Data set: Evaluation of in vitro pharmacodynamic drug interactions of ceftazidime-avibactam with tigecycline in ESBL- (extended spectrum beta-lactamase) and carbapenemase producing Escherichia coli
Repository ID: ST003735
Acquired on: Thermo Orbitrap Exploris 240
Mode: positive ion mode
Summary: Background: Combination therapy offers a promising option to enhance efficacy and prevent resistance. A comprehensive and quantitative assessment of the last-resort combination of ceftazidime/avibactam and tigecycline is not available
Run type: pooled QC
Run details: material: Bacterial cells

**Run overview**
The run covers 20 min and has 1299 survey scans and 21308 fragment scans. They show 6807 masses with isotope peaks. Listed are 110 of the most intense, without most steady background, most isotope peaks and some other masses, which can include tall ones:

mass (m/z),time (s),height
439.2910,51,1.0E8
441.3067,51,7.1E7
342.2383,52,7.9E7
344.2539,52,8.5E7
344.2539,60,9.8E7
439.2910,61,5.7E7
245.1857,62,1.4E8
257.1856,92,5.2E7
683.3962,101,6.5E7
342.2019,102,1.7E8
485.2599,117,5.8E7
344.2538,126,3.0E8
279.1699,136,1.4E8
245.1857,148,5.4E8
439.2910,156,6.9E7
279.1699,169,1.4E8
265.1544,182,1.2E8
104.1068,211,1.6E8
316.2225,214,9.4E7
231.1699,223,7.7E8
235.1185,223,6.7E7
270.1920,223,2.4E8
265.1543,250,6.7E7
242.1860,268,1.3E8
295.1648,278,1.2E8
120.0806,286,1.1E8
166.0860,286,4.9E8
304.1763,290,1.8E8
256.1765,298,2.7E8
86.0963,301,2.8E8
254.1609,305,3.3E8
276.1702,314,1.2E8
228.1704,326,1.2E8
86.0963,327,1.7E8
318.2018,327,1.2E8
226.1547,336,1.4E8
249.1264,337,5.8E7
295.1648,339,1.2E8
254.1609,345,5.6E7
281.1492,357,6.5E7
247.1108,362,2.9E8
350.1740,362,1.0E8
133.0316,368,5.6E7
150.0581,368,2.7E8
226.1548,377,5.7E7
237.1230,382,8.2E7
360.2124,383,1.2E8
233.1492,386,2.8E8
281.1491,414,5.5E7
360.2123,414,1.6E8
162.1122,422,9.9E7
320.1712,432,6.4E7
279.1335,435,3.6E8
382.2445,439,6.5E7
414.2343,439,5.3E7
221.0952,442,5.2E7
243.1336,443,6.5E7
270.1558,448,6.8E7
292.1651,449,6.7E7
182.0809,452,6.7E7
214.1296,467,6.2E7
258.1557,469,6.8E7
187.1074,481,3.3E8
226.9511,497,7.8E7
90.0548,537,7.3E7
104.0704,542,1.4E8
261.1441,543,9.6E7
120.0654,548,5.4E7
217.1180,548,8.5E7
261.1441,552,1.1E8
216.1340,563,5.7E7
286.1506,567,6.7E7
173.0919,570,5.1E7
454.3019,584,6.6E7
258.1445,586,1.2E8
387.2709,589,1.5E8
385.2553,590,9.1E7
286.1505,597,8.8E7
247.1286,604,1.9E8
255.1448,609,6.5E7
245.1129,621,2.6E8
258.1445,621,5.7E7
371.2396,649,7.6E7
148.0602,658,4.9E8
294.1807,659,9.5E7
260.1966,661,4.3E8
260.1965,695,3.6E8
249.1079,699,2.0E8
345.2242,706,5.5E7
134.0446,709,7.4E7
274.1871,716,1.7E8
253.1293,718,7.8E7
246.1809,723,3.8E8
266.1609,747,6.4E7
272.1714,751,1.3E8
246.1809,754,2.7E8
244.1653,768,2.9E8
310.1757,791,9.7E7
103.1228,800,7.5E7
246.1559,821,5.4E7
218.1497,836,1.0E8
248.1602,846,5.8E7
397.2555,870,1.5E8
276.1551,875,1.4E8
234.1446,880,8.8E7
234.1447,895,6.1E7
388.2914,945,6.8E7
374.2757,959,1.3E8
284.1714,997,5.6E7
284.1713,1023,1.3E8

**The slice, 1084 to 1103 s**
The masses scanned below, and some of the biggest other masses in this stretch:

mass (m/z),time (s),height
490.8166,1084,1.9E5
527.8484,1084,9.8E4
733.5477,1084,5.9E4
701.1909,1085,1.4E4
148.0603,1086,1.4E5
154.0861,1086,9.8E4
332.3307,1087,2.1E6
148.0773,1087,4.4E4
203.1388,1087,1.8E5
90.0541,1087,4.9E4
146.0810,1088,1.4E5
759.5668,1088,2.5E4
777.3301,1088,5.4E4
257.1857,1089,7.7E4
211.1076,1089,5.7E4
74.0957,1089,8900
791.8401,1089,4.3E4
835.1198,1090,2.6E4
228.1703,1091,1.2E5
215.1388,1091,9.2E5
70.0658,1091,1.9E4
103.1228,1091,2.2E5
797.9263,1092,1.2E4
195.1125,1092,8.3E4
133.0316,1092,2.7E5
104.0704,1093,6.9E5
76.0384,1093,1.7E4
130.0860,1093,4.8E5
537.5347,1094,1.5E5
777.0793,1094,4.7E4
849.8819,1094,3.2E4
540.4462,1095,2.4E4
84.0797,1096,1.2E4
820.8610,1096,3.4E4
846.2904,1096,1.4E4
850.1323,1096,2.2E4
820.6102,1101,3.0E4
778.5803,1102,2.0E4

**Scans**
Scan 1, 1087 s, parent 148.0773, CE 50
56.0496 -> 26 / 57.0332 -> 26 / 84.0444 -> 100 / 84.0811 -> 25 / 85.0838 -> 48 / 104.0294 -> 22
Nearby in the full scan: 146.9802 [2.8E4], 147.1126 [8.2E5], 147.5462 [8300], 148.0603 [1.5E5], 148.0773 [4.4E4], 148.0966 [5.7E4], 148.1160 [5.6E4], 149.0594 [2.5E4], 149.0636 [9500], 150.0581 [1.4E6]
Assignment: Small ions: 84.0811 C5H10N+, 57.0332 C3H5O+, 56.0496 C3H6N+. Possible markers: 84.0811 (lysine or pipecolate immonium). The spectrum may be mixed.

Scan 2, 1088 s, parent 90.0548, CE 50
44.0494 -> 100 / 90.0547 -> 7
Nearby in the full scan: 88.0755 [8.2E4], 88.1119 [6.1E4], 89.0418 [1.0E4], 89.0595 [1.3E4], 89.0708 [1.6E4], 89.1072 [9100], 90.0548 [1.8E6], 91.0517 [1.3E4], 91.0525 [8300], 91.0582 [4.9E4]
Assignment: [M+H]+ of C3H7NO2; best candidate, uncertain: Alanine, CC(N)C(=O)O. (p = 0.51). Likely class: Carboxylic acids and derivatives.
Peak formulas, by exact mass: 44.0494: C2H6N+ | 90.0547: C3H8NO2+ (precursor)
Candidates for C3H7NO2 [M+H]+, with the chance of each: Alanine, CC(N)C(=O)O: 0.51 | Sarcosine, CNCC(=O)O: 0.13 | not listed: 0.36

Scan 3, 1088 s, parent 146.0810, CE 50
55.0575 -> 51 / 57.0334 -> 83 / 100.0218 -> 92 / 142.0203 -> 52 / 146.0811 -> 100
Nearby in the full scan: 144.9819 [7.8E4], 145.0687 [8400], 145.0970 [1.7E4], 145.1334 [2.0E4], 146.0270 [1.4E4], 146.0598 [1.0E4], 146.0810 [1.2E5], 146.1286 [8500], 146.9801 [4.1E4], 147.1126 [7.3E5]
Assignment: Best ion formula, uncertain: C6H12NO3+. Some main peaks are unassigned, so the spectrum may be mixed.

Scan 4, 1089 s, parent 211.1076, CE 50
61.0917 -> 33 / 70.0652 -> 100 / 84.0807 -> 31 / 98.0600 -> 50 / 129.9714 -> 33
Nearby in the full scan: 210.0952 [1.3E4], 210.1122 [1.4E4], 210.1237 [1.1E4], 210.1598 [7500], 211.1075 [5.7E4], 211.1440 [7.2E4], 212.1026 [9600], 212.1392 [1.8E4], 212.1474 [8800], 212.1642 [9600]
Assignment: Best ion formula, uncertain: C10H15N2O3+. (p = 0.88) The spectrum may be mixed.
Peak formulas, by exact mass: 70.0652: C4H8N+ | 84.0807: C5H10N+ | 98.0600: C5H8NO+
Candidates for C10H14N2O3 [M+H]+, with the chance of each: Cyclic-Pro-hyp, O=C1C2CC(O)CN2C(=O)C2CCCN12: 0.14 | not listed: 0.86

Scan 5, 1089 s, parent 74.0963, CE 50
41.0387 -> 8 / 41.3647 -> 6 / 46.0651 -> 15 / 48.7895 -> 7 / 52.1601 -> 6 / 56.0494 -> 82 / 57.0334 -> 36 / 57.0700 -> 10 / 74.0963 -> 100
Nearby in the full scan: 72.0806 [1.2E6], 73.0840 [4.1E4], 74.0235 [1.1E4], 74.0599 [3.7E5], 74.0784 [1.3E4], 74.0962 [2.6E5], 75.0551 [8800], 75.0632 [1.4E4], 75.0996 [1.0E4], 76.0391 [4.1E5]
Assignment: Ion C4H12N+, likely [M+H]+ of C4H11N; structure open. The spectrum may be mixed.

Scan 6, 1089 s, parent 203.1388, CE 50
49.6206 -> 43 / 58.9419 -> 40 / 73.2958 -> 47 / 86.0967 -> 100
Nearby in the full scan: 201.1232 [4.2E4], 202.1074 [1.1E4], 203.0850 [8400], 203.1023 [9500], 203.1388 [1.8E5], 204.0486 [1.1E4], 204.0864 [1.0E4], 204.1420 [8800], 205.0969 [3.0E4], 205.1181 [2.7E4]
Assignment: Ion formula C9H19N2O3+; adduct and structure open. A better scan would help confirm this. Some main peaks are unassigned, so the spectrum may be mixed.

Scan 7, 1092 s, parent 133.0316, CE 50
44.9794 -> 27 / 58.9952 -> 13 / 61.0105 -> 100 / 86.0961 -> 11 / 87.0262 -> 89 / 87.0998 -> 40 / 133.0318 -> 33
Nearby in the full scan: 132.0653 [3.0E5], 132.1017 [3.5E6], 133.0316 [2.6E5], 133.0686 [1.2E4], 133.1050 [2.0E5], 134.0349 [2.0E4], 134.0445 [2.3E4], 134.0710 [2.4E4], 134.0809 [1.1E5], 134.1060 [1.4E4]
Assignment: Losses from the precursor: CH2O2 to 87.0262.

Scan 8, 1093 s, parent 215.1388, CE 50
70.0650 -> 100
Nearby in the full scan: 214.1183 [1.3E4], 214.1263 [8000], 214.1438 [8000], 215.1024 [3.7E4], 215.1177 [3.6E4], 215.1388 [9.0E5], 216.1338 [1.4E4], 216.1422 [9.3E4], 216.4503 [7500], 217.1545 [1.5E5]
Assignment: [M+H]+ of C10H18N2O3; probably H-Pro-Val-OH, CC(C)C(NC(=O)C1CCCN1)C(=O)O or a near isomer. (p = 0.78). Likely class: Carboxylic acids and derivatives.
Peak formulas, by exact mass: 70.0650: C4H8N+

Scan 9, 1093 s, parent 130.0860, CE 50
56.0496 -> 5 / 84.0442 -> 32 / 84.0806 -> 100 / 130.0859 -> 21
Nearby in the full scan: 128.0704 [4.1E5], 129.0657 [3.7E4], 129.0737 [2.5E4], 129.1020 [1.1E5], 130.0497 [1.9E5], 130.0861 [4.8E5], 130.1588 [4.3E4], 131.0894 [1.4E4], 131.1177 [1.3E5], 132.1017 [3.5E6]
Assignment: [M+H]+ of C6H11NO2; best candidate, uncertain: Pipecolic acid, O=C(O)C1CCCCN1. (p = 0.70). Likely class: Carboxylic acids and derivatives.
Peak formulas, by exact mass: 56.0496: C3H6N+ | 84.0442: C4H6NO+ | 84.0806: C5H10N+ | 130.0859: C6H12NO2+ (precursor)
Candidates for C6H11NO2 [M+H]+, with the chance of each: Pipecolic acid, O=C(O)C1CCCCN1: 0.70 | not listed: 0.30

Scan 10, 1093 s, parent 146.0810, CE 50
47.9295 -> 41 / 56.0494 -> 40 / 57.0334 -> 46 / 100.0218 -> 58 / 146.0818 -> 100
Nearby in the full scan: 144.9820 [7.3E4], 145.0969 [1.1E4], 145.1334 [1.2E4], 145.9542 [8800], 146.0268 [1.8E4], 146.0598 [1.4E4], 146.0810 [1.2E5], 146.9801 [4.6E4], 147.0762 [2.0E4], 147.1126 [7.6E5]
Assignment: Best ion formula, uncertain: C6H12NO3+.

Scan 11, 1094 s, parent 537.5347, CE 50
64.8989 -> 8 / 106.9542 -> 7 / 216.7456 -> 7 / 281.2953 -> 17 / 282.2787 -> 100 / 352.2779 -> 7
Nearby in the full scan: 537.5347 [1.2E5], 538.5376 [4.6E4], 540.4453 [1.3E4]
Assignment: Ion formula C34H69N2O2+; adduct and structure open. (p = 0.96).
Peak formulas, by exact mass: 281.2953: C18H37N2+ | 282.2787: C18H36NO+
Candidates for C34H68N2O2 [M+H]+, with the chance of each: N-[2-(hexadecanoylamino)ethyl]hexadecanamide, CCCCCCCCCCCCCCCC(=O)NCCNC(=O)CCCCCCCCCCCCCCC: 0.46 | 2-hexyl-N-[2-(2-hexyldecanoylamino)ethyl]decanamide, CCCCCCCCC(CCCCCC)C(=O)NCCNC(=O)C(CCCCCC)CCCCCCCC: 0.06 | not listed: 0.48

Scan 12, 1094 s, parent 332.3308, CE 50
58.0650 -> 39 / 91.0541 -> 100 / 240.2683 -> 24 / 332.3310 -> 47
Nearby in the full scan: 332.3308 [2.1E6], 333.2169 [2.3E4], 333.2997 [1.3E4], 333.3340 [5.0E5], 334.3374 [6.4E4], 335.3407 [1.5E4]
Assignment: Benzyl-dimethyl-tetradecylammonium, CCCCCCCCCCCCCC[N+](C)(C)Cc1ccccc1 or a close isomer (C23H42N, [M]+). (p = 0.97). Likely class: Benzene and substituted derivatives.
Peak formulas, by exact mass: 58.0650: C3H8N+ | 91.0541: C7H7+ | 240.2683: C16H34N+ | 332.3310: C23H42N+ (precursor)

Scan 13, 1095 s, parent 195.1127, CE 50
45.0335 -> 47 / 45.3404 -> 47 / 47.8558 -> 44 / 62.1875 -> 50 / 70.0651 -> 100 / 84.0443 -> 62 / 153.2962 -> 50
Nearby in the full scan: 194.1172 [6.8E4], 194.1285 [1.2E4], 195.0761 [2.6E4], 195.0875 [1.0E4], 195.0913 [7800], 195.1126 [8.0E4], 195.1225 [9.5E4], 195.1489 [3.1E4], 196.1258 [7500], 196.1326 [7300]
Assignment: Ion C10H15N2O2+, likely [M+H]+ of C10H14N2O2; structure open. (p = 0.91) The spectrum may be mixed.
Peak formulas, by exact mass: 45.0335: C2H5O+ | 70.0651: C4H8N+ | 84.0443: C4H6NO+

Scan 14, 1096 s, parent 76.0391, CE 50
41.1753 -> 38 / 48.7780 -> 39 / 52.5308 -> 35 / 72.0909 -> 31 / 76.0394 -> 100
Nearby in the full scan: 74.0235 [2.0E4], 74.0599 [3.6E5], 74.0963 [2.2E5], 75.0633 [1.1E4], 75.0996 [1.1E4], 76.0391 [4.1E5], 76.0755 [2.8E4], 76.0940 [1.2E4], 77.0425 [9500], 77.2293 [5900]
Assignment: Best ion formula, uncertain: C2H6NO2+. A better scan would help confirm this. Some main peaks are unassigned, so the spectrum may be mixed.

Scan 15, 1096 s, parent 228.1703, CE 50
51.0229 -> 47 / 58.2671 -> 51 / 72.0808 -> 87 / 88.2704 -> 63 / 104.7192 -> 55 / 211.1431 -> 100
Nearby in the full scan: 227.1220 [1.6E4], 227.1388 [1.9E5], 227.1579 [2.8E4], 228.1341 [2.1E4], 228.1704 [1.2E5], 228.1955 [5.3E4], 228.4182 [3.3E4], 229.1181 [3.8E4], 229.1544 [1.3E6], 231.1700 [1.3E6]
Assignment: Best ion formula, uncertain: C11H22N3O2+. (p = 0.63) The spectrum may be mixed.
Peak formulas, by exact mass: 51.0229: C4H3+ | 72.0808: C4H10N+ | 211.1431: C11H19N2O2+

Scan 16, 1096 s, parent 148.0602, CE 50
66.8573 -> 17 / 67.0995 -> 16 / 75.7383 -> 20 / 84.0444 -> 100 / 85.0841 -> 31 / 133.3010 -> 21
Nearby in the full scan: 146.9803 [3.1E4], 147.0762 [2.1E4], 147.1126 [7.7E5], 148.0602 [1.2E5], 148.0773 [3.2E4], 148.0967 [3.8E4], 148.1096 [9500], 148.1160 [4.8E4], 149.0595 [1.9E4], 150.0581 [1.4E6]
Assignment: Ion C5H10NO4+, likely [M+H]+ of C5H9NO4; structure open. Some main peaks are unassigned, so the spectrum may be mixed. The spectrum may be mixed.

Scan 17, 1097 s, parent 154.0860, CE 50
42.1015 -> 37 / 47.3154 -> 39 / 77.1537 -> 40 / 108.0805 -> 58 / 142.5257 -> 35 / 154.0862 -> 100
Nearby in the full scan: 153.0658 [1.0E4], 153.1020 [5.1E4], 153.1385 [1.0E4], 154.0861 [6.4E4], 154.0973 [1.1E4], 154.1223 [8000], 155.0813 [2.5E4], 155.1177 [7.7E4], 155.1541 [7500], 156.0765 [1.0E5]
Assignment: Ion formula C8H12NO2+; adduct and structure open. A better scan would help confirm this.

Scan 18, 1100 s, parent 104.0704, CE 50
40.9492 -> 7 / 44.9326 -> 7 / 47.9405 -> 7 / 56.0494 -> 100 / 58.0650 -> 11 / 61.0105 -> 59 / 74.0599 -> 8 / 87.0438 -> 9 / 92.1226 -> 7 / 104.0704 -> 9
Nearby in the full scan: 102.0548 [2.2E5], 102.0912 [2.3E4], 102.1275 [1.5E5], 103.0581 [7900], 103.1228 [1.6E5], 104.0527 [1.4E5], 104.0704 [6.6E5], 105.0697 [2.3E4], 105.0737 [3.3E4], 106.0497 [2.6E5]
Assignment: Ion C4H10NO2+, likely [M+H]+ of C4H9NO2; structure open. (p = 0.85).
Peak formulas, by exact mass: 56.0494: C3H6N+ | 58.0650: C3H8N+ | 74.0599: C3H8NO+ | 87.0438: C4H7O2+ | 104.0704: C4H10NO2+ (precursor)
Candidates for C4H9NO2 [M+H]+, with the chance of each: (3-aminooxetan-3-yl)methanol, NC1(CO)COC1: 0.11 | not listed: 0.89

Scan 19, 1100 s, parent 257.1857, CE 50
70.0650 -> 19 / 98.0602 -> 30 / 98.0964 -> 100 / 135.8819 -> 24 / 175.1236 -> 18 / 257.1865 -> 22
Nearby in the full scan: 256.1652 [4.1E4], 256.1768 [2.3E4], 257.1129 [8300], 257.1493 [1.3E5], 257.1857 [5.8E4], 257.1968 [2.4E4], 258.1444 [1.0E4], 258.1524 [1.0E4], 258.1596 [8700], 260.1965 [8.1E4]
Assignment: Ion C13H25N2O3+, likely [M+H]+ of C13H24N2O3; structure open. (p = 0.74) The spectrum may be mixed.
Peak formulas, by exact mass: 70.0650: C4H8N+ | 98.0602: C5H8NO+ | 98.0964: C6H12N+ | 175.1236: C11H15N2+ | 257.1865: C13H25N2O3+ (precursor)
Candidates for C13H24N2O3 [M+H]+, with the chance of each: CC(C)C(C(=O)O)N(C)C(=O)C1CCCCN1C: 0.08 | CC(C)CC(NC(=O)C1CCCCN1C)C(=O)O: 0.05 | CCC(C)C(NC(=O)C1CCCCN1C)C(=O)O: 0.04 | not listed: 0.83

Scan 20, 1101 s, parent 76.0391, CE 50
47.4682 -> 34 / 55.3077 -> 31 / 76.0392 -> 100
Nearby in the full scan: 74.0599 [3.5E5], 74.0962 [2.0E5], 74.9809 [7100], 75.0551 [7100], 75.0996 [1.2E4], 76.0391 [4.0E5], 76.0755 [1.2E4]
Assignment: Best ion formula, uncertain: C2H6NO2+. A better scan would help confirm this.

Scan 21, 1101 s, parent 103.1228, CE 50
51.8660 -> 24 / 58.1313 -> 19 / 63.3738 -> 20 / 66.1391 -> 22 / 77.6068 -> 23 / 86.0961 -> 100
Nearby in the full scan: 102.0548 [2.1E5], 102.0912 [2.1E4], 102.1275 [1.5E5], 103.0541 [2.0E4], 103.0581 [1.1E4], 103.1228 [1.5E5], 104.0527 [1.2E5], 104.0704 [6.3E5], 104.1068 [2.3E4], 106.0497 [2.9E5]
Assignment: Ion formula C5H15N2+; adduct and structure open. A better scan would help confirm this.

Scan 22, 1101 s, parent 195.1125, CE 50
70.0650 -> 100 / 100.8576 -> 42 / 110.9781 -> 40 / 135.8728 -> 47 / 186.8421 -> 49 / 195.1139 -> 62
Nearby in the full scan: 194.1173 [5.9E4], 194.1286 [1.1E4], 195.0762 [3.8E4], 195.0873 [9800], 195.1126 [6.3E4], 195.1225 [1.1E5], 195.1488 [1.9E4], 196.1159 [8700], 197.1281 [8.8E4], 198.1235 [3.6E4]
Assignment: Best ion formula, uncertain: C10H15N2O2+. Some main peaks are unassigned, so the spectrum may be mixed. The spectrum may be mixed.

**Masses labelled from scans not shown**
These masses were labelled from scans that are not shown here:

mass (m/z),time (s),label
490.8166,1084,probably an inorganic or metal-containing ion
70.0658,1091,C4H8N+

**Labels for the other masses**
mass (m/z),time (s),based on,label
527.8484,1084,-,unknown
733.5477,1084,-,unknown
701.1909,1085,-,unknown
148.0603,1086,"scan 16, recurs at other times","probably C5H9NO4 [M+H]+ (the spectrum may be mixed) (perhaps background, or a peak's tail)"
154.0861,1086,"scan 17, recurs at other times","probably C8H12NO2+ (perhaps background, or a peak's tail)"
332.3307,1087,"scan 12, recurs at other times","Benzyl-dimethyl-tetradecylammonium or an isomer, C23H42N [M]+, usually a lab contaminant (perhaps background, or a peak's tail)"
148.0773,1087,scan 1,unknown
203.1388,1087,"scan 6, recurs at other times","probably C9H19N2O3+ (the spectrum may be mixed) (perhaps background, or a peak's tail)"
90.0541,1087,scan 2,"tentatively Alanine, C3H7NO2 [M+H]+"
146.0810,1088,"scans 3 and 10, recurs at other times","tentatively C6H12NO3+ (the spectrum may be mixed) (perhaps background, or a peak's tail)"
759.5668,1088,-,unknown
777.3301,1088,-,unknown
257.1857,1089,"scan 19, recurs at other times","probably C13H24N2O3 [M+H]+ (the spectrum may be mixed) (perhaps background, or a peak's tail)"
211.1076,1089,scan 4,tentatively C10H15N2O3+ (the spectrum may be mixed)
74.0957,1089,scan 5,probably C4H11N [M+H]+ (the spectrum may be mixed)
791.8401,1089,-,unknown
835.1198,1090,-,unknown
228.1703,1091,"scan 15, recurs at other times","tentatively C11H22N3O2+ (the spectrum may be mixed) (perhaps background, or a peak's tail)"
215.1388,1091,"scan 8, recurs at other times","likely H-Pro-Val-OH or an isomer, C10H18N2O3 [M+H]+ (perhaps background, or a peak's tail)"
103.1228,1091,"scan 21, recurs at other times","probably C5H15N2+ (perhaps background, or a peak's tail)"
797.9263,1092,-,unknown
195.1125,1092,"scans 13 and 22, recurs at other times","probably C10H14N2O2 [M+H]+ (the spectrum may be mixed) (perhaps background, or a peak's tail)"
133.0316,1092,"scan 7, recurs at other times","unknown (perhaps background, or a peak's tail)"
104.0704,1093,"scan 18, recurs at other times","probably C4H9NO2 [M+H]+ (perhaps background, or a peak's tail)"
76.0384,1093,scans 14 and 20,tentatively C2H6NO2+ (the spectrum may be mixed)
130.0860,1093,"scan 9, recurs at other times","tentatively Pipecolic acid, C6H11NO2 [M+H]+ (perhaps background, or a peak's tail)"
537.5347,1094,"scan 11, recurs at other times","C34H69N2O2+ (perhaps background, or a peak's tail)"
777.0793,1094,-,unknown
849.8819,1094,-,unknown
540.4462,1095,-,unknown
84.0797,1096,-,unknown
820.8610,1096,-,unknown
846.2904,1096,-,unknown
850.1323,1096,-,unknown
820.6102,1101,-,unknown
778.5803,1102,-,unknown